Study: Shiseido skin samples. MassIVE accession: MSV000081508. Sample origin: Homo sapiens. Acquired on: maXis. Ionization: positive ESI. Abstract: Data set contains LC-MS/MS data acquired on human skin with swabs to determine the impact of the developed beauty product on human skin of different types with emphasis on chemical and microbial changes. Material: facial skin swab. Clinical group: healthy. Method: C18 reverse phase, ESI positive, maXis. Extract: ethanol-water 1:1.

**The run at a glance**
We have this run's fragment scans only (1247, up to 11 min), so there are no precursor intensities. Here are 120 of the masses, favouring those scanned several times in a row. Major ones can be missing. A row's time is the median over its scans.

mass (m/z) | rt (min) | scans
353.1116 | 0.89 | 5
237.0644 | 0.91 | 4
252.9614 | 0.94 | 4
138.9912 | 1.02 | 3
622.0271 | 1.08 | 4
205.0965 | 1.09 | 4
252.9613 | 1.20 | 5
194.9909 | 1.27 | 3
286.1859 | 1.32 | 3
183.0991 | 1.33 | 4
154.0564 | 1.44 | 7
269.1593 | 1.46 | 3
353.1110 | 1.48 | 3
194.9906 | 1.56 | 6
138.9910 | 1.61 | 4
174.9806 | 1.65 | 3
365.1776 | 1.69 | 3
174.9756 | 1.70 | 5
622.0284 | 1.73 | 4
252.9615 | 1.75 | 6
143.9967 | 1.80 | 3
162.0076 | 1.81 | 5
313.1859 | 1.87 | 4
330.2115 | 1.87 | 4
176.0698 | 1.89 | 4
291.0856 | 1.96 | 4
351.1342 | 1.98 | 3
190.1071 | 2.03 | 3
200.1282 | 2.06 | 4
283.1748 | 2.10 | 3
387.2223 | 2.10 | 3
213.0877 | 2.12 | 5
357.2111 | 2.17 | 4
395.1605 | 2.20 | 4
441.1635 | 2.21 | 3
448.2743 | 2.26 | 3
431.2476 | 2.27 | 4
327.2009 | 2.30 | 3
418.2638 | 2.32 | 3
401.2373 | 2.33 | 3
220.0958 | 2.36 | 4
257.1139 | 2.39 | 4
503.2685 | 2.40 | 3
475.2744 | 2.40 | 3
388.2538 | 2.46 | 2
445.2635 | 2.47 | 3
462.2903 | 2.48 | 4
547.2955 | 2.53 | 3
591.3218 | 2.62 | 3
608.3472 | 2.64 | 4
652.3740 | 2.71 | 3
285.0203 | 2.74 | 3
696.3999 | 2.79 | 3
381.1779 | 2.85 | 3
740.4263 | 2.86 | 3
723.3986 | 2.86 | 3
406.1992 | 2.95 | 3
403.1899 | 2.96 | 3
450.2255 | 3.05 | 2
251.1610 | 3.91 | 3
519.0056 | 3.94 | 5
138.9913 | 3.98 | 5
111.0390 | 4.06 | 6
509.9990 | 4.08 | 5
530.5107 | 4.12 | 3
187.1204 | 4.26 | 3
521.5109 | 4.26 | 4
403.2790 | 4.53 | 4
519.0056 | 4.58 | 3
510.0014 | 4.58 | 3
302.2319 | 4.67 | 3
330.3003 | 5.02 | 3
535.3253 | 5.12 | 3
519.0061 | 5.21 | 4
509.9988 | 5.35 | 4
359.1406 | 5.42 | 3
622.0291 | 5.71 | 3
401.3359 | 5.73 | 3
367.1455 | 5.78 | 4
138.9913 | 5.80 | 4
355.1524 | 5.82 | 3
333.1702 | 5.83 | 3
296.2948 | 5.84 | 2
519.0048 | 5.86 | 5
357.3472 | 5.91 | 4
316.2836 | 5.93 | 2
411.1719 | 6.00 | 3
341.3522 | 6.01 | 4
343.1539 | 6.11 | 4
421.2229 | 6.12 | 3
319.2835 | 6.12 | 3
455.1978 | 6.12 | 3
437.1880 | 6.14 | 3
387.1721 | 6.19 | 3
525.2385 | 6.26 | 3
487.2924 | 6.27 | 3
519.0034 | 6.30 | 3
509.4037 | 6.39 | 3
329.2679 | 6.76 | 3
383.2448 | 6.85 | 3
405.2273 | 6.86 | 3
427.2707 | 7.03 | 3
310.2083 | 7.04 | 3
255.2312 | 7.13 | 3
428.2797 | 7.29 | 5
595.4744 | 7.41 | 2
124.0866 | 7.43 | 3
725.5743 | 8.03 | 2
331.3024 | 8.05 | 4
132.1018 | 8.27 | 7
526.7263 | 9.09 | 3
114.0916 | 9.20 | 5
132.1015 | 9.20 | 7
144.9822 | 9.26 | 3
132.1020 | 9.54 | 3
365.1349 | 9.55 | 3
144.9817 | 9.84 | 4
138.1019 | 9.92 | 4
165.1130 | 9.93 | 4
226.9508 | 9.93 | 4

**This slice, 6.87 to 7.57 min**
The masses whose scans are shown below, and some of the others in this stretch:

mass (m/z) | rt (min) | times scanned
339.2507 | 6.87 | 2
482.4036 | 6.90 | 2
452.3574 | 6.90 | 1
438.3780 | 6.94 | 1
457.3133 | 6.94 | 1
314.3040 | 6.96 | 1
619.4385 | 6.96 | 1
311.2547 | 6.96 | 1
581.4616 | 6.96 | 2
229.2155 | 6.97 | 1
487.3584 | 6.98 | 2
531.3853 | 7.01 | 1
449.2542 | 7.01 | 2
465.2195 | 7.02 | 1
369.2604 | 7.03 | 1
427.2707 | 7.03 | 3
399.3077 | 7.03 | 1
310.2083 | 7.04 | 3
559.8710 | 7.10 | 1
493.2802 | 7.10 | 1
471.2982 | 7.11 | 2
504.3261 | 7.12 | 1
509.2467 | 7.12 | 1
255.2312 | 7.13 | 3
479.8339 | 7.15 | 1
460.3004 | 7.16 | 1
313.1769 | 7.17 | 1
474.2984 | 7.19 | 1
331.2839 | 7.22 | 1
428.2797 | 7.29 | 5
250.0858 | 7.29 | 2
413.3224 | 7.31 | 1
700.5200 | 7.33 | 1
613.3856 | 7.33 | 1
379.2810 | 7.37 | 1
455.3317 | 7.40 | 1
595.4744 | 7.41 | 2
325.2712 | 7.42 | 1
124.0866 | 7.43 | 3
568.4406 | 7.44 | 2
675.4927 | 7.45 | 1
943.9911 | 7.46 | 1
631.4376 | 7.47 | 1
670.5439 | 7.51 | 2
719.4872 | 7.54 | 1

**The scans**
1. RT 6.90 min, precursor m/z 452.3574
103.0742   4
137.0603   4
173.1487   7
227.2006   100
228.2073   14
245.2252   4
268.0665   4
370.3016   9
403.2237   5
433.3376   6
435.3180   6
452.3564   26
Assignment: [M+NH4]+ of C23H46O7; a weak lead is CCCCCCCCCCCC(=O)OCCOCCOCCOCCOCCOC or something close to it. Likely class: Fatty Acyls. A better scan would help confirm this.
Annotated peaks:
  452.3564 C23H50NO7+ precursor
  245.2252 C18H29+
  227.2006 C14H27O2+
  137.0603 C8H9O2+
  103.0742 C5H11O2+

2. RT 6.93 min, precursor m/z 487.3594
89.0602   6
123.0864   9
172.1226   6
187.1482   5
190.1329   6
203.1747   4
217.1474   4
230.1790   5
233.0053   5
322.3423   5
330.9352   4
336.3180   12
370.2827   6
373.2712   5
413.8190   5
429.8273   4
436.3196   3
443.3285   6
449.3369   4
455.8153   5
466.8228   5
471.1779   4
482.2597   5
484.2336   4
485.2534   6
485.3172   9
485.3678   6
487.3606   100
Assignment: Composition C25H52NaO7+; not identified further. This ion alone may not settle the call.

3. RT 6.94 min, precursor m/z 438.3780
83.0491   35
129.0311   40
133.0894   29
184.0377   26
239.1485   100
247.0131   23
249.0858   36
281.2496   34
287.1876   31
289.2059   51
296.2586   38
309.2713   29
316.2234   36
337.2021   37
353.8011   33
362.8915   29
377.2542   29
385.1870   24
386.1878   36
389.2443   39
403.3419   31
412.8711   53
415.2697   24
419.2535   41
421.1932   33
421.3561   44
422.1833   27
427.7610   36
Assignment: Composition C23H52NO6+; not identified further. A better scan would help confirm this. Much of the strong signal is not assigned to this ion.

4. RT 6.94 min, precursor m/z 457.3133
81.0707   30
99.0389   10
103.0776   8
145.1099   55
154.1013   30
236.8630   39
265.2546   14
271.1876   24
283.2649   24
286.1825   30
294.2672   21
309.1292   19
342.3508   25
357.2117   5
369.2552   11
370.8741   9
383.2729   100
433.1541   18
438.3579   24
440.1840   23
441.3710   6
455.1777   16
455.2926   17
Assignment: Elutes with scan 1, and the two masses fit one molecule, C23H46O7, as [M+NH4]+ there and [M+Na]+ here. So this ion is probably C23H46NaO7+.

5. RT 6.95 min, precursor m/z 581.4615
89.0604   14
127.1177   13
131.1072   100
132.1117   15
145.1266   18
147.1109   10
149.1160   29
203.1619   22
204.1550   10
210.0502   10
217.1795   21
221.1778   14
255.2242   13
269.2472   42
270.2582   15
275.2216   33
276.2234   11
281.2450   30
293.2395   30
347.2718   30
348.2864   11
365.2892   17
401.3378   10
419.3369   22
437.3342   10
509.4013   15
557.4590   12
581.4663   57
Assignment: Ion C31H65O9+, likely [M+H]+ of C31H64O9; structure open. A better scan would help confirm this.
Annotated peaks:
  581.4663 C31H65O9+ precursor
  509.4013 C27H57O8+ (loss of C4H8O)
  419.3369 C23H47O6+
  365.2892 C19H41O6+
  281.2450 C18H33O2+
  275.2216 C15H31O4+
  269.2472 C17H33O2+
  217.1795 C12H25O3+
  149.1160 C7H17O3+
  131.1072 C7H15O2+
Possible structures for C31H64O9 [M+H]+ (probability):
  OCCCCOCCCCOCCCCOCCCCOCCCCOCCCCOCCCCOCCCO (in silico): 11%
  other: 89%

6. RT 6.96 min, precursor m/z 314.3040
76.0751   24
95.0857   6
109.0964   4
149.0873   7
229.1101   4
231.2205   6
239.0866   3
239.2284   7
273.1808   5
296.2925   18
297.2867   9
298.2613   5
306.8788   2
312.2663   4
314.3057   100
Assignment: Ion C19H40NO2+, likely [M+H]+ of C19H39NO2; structure open.
Annotated peaks:
  314.3057 C19H40NO2+ precursor
  296.2925 C19H38NO+ (loss of H2O)
  95.0857 C7H11+
  76.0751 C3H10NO+
Possible structures for C19H39NO2 [M+H]+ (probability):
  R-Palmitoyl-(2-methyl) Ethanolamide, CCCCCCCCCCCCCCCC(=O)NCC(C)O: 19%
  N-(3-hydroxypropyl)hexadecanamide, CCCCCCCCCCCCCCCC(=O)NCCCO: 4%
  other: 77%

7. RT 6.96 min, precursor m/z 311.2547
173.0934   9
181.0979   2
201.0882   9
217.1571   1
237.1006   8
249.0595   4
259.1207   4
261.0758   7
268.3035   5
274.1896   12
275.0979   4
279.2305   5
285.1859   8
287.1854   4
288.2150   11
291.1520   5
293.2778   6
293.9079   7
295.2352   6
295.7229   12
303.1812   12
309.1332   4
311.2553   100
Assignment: Composition C17H36NaO3+; not identified further. This ion alone may not settle the call.

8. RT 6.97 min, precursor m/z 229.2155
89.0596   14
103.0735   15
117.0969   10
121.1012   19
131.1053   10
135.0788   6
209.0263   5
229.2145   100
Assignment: [M+H]+ of C14H28O2; a weak lead is Ethyl dodecanoate, CCCCCCCCCCCC(=O)OCC or something close to it. Likely class: Fatty Acyls.
Annotated peaks:
  229.2145 C14H29O2+ precursor
  131.1053 C7H15O2+ (loss of C7H14)
  121.1012 C9H13+
  103.0735 C5H11O2+

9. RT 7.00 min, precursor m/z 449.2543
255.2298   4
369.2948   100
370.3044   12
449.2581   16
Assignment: Ion C20H42NaO7S+, likely [M+Na]+ of C20H42O7S; structure open. A better scan would help confirm this.
Annotated peaks:
  449.2581 C20H42NaO7S+ precursor
  369.2948 C20H42NaO4+ (loss of SO3)
  255.2298 C16H31O2+
Possible structures for C20H42O7S [M+Na]+ (probability):
  2-[2-(2-tetradecoxyethoxy)ethoxy]ethyl hydrogen sulfate, CCCCCCCCCCCCCCOCCOCCOCCOS(=O)(=O)O: 39%
  1-[2-(2-dodecoxyethoxy)ethoxy]butan-2-yl hydrogen sulfate, CCCCCCCCCCCCOCCOCCOCC(CC)OS(=O)(=O)O: 3%
  other: 58%

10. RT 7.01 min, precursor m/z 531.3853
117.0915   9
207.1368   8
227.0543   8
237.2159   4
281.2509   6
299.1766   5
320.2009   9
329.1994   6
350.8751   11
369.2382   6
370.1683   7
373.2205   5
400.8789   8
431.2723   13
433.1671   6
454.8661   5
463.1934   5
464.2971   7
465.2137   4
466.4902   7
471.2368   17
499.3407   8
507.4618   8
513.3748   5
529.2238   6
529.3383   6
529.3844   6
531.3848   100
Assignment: Best ion formula, uncertain: C27H56NaO8+. This ion alone may not settle the call.

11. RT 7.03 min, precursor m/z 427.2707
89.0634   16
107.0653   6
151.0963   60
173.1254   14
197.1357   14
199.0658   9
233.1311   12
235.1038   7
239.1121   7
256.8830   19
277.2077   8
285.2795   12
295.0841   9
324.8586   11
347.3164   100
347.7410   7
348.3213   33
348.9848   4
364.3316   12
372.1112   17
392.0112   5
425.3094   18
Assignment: Appears at about the same time as scan 9, and together they fit one molecule, C20H42O7S, as [M+Na]+ there and [M+H]+ here. [M+H]+ of C20H42O7S; probably 2-[2-(2-tetradecoxyethoxy)ethoxy]ethyl hydrogen sulfate, CCCCCCCCCCCCCCOCCOCCOCCOS(=O)(=O)O or a near isomer.
Annotated peaks:
  347.3164 C20H43O4+ (loss of SO3)
  285.2795 C18H37O2+
  239.1121 C9H19O7+
  199.0658 C6H15O5S+
  197.1357 C12H21S+
  151.0963 C6H15O4+

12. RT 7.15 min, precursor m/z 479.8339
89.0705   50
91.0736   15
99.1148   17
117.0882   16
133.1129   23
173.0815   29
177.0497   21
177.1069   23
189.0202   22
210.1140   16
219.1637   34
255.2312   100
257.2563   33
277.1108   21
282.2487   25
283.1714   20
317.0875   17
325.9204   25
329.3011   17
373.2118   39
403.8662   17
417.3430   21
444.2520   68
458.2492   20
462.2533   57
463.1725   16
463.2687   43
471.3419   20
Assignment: Low-mass fragments fit 91.0736 C4H11O2+, 89.0705 C3H9N2O+.

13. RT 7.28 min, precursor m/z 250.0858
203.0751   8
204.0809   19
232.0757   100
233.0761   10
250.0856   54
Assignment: Composition C16H12NO2+; not identified further.
Annotated peaks:
  250.0856 C16H12NO2+ precursor
  232.0757 C16H10NO+ (loss of H2O)
  204.0809 C15H10N+ (loss of CH2O2)

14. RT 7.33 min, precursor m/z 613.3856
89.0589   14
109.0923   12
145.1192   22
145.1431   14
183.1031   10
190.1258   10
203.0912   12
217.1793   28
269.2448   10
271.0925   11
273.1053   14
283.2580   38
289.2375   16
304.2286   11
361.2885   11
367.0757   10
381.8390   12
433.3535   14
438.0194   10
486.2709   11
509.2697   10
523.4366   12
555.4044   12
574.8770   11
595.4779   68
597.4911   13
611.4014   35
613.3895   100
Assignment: Low-mass fragments fit 145.1431 C6H17N4+, 89.0589 C4H9O2+.

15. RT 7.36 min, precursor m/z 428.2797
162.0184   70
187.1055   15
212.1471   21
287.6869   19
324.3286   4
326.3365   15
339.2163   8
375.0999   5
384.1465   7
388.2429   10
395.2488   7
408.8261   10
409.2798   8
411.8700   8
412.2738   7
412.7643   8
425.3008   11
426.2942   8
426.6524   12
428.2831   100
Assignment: Composition C21H43NNaO4S+; not identified further. This ion alone may not settle the call.

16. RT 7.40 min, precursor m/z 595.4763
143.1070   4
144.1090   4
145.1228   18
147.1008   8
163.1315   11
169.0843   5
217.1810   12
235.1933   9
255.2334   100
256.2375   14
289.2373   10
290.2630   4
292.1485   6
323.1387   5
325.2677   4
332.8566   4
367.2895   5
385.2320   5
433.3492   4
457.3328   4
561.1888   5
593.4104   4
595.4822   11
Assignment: Best ion formula, uncertain: C32H67O9+. A better scan would help confirm this.
Annotated peaks:
  595.4822 C32H67O9+ precursor
  433.3492 C24H49O6+
  289.2373 C16H33O4+
  255.2334 C16H31O2+
  235.1933 C12H27O4+
  217.1810 C12H25O3+
  169.0843 C9H13O3+
  163.1315 C8H19O3+
  147.1008 C7H15O3+
  145.1228 C8H17O2+
  143.1070 C8H15O2+
Possible structures for C32H66O9 [M+H]+ (probability):
  OCCCCOCCCCOCCCCOCCCCOCCCCOCCCCOCCCCOCCCCO: 13%
  CCC(O)COC(CC)COC(CC)COC(CC)COC(CC)COC(CC)COC(CC)COC(CC)CO: 10%
  other: 77%

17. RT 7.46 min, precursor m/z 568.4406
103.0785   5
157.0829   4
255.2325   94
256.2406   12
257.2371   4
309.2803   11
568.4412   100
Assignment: Ion C29H62NO9+, likely [M+NH4]+ of C29H58O9; structure open.
Annotated peaks:
  568.4412 C29H62NO9+ precursor
  309.2803 C20H37O2+
  255.2325 C16H31O2+
Possible structures for C29H58O9 [M+NH4]+ (probability):
  CCCCCCCCCCCCCC(=O)OCCOCCOCCOCCOCCOCCOCCOC (in silico): 21%
  other: 79%

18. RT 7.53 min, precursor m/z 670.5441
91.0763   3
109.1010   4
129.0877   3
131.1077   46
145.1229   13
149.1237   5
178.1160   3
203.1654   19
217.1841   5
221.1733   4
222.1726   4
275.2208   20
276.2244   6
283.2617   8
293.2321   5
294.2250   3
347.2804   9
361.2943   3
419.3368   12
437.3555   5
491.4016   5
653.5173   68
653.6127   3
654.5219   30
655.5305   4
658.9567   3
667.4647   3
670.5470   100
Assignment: Candidate ion formulas, none certain: C42H72NO5+ 0.44. Precursor loses NH3 to 653.5173. Low-mass fragments fit 91.0763 C4H11O2+.

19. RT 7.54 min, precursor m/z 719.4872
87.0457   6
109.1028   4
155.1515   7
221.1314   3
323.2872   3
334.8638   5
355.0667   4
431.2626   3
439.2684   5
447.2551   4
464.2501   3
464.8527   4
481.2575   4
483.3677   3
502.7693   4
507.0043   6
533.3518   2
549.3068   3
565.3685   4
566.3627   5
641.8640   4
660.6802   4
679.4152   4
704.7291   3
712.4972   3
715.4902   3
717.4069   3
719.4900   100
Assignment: Low-mass fragments fit 109.1028 C8H13+, 87.0457 C4H7O2+.

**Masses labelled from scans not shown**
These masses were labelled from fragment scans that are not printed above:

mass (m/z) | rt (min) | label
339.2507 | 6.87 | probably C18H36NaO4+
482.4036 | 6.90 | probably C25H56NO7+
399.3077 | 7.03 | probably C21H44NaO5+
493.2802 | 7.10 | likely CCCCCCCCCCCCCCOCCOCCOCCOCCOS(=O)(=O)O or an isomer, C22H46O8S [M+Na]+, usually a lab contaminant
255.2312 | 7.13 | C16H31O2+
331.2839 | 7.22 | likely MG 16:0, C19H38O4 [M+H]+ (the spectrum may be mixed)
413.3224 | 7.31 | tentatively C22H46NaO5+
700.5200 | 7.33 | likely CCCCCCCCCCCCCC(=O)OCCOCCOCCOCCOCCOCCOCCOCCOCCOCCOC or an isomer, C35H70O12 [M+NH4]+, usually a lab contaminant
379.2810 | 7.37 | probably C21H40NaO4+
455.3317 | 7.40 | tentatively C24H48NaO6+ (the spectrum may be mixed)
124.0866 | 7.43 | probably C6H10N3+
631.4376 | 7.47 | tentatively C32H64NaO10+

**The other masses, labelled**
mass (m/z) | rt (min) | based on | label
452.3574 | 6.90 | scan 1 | tentatively CCCCCCCCCCCC(=O)OCCOCCOCCOCCOCCOC or an isomer, C23H46O7 [M+NH4]+, usually a lab contaminant
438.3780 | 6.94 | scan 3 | probably C23H52NO6+ (the spectrum may be mixed)
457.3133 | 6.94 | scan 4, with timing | probably [M+Na]+ of the molecule that gives 452.3574 (tentatively CCCCCCCCCCCC(=O)OCCOCCOCCOCCOCCOC or an isomer), usually a lab contaminant
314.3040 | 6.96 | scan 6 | probably C19H39NO2 [M+H]+
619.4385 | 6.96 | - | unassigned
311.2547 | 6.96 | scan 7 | probably C17H36NaO3+
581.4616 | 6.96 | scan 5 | probably C31H64O9 [M+H]+
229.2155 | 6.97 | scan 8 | tentatively Ethyl dodecanoate or an isomer, C14H28O2 [M+H]+
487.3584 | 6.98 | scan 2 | probably C25H52NaO7+
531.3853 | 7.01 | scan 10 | tentatively C27H56NaO8+
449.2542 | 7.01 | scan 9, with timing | probably [M+Na]+ of the molecule that gives 427.2707 (C20H42O7S), usually a lab contaminant
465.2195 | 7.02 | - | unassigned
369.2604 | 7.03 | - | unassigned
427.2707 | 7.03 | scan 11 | likely 2-[2-(2-tetradecoxyethoxy)ethoxy]ethyl hydrogen sulfate or an isomer, C20H42O7S [M+H]+, usually a lab contaminant
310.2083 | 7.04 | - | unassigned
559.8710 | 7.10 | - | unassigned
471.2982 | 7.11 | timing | probably [M+H]+ of the molecule that gives 493.2802 (likely CCCCCCCCCCCCCCOCCOCCOCCOCCOS(=O)(=O)O or an isomer), usually a lab contaminant
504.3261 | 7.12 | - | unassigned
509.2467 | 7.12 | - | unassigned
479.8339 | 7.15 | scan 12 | unassigned
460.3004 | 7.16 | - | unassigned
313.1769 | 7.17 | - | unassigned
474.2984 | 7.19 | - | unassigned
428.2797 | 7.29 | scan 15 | probably C21H43NNaO4S+
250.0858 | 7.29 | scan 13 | C16H12NO2+
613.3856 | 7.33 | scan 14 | unassigned
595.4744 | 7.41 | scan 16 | tentatively C32H67O9+
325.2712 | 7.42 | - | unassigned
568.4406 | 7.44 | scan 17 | probably C29H58O9 [M+NH4]+
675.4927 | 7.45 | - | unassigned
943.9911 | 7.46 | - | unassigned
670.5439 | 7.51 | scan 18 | unassigned
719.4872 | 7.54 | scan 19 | unassigned

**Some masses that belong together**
- At 6.90 min, 2 masses probably come from one molecule, tentatively CCCCCCCCCCCC(=O)OCCOCCOCCOCCOCCOC or an isomer (C23H46O7), usually a lab contaminant: 452.3574 [M+NH4]+ and 457.3133 [M+Na]+.
- At 7.03 min, 2 masses probably come from one molecule, likely 2-[2-(2-tetradecoxyethoxy)ethoxy]ethyl hydrogen sulfate or an isomer (C20H42O7S), usually a lab contaminant: 427.2707 [M+H]+ and 449.2542 [M+Na]+.
- At 7.10 min, 2 masses probably come from one molecule, likely CCCCCCCCCCCCCCOCCOCCOCCOCCOS(=O)(=O)O or an isomer (C22H46O8S), usually a lab contaminant: 493.2802 [M+Na]+ and 471.2982 [M+H]+.